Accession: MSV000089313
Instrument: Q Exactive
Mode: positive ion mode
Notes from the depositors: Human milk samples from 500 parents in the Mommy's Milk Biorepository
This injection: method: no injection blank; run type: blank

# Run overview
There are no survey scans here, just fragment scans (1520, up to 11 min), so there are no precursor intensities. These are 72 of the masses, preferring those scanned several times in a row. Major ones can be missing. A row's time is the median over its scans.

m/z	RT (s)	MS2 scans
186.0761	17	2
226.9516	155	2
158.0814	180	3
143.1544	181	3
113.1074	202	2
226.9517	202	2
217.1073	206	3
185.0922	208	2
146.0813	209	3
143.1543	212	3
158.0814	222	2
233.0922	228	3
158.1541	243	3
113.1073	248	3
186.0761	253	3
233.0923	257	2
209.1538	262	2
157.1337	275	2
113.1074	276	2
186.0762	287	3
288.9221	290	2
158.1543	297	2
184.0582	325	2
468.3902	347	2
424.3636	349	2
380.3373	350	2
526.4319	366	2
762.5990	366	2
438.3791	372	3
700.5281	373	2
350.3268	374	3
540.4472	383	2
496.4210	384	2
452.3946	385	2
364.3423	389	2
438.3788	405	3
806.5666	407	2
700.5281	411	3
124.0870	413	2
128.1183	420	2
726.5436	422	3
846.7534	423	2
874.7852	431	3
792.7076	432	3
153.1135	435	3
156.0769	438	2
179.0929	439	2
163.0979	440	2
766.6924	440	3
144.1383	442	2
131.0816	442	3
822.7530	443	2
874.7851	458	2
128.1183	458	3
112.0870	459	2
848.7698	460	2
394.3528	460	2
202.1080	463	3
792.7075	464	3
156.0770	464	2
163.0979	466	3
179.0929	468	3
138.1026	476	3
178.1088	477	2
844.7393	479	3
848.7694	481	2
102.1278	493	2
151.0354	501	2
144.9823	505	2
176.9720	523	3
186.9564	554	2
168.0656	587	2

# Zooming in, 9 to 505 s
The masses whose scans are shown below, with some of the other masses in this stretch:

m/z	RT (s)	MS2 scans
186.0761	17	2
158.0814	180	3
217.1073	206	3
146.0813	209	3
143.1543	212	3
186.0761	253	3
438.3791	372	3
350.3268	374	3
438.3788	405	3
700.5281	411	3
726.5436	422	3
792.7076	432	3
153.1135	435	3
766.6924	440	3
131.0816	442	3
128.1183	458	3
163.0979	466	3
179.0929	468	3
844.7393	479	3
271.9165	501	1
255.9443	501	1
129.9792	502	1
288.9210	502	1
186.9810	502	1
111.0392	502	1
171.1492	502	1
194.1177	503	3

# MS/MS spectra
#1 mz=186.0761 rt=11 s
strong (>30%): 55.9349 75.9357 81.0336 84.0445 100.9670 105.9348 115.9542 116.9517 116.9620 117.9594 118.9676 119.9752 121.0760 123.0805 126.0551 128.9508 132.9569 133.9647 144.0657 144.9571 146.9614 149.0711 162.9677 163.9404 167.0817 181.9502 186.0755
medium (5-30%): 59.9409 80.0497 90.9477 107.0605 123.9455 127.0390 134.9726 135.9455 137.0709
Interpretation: Ion formula C8H12NO4+; adduct and structure open. A better scan would help confirm this. Much of the strong signal is not assigned to this ion.

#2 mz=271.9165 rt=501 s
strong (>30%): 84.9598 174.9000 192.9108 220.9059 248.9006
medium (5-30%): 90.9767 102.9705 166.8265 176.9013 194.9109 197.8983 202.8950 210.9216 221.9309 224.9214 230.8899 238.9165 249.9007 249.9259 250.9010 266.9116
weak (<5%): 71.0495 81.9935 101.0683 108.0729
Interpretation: Reads as inorganic or metal-containing ion. (p = 0.80)

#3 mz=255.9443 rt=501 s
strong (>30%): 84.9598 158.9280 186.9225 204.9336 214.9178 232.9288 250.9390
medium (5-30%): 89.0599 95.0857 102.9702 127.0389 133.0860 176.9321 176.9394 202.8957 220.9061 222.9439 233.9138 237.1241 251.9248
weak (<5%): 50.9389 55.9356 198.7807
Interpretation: Reads as inorganic or metal-containing ion. (p = 0.80)

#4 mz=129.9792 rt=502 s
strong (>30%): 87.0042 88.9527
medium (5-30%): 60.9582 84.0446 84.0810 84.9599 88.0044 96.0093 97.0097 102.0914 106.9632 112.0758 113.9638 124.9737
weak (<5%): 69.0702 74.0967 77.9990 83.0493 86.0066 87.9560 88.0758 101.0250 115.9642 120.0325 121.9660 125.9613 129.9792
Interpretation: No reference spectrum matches. No formula scored well.

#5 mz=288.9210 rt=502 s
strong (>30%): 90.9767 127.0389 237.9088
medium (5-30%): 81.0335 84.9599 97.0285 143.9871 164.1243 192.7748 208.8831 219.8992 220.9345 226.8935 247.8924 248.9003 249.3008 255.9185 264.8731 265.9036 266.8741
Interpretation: Reads as inorganic or metal-containing ion. (p = 0.80)

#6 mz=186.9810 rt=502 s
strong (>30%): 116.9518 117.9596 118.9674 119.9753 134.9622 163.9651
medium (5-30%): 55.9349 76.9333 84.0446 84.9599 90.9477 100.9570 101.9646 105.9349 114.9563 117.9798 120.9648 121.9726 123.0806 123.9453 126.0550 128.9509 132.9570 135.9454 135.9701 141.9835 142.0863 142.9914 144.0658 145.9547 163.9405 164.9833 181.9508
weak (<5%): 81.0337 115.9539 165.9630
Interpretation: Reads as inorganic or metal-containing ion. (p = 0.80)

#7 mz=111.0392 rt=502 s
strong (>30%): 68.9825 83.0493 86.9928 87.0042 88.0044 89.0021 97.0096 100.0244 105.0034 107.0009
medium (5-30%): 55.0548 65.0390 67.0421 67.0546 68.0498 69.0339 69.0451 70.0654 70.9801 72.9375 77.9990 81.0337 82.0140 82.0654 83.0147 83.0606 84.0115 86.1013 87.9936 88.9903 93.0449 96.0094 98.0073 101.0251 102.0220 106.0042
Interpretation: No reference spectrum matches. No formula scored well.

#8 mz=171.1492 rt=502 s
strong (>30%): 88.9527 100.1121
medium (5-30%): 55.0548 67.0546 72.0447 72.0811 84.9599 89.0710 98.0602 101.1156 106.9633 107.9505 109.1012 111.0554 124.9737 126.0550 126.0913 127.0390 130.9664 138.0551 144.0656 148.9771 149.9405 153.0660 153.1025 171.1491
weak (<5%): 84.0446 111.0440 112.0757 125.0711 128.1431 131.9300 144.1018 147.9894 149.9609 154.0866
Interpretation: Best ion formula, uncertain: C9H19N2O+. Much of the strong signal is not assigned to this ion.

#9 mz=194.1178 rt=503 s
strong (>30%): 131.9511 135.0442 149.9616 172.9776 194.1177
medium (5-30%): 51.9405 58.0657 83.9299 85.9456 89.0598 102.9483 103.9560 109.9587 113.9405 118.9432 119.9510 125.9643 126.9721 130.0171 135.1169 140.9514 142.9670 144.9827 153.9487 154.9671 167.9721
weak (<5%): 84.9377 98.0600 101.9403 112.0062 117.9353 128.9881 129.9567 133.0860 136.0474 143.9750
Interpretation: Ion formula C11H16NO2+; adduct and structure open. A better scan would help confirm this. Much of the strong signal is not assigned to this ion.

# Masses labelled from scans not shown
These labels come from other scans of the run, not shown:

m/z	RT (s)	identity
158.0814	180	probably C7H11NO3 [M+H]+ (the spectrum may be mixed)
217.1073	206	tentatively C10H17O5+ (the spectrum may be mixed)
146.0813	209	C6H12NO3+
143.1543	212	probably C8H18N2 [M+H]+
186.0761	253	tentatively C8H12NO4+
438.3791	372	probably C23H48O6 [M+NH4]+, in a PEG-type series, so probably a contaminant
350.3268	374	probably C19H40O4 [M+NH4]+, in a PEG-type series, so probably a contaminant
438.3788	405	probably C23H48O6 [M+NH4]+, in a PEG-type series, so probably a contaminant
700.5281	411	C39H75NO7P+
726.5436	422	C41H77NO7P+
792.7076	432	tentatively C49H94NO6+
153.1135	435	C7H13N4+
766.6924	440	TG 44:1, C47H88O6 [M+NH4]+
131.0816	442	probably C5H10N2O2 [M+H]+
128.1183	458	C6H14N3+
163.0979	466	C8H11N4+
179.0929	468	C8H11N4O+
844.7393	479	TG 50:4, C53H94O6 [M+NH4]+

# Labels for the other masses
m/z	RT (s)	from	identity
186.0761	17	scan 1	probably C8H12NO4+ (the spectrum may be mixed)
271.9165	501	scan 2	probably an inorganic or metal-containing ion
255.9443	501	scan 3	probably an inorganic or metal-containing ion
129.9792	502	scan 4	unknown
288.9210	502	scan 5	probably an inorganic or metal-containing ion
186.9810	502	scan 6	probably an inorganic or metal-containing ion
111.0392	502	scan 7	unknown
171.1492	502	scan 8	tentatively C9H19N2O+ (the spectrum may be mixed)
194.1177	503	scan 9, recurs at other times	probably C11H16NO2+ (the spectrum may be mixed) (perhaps background, or a peak's tail)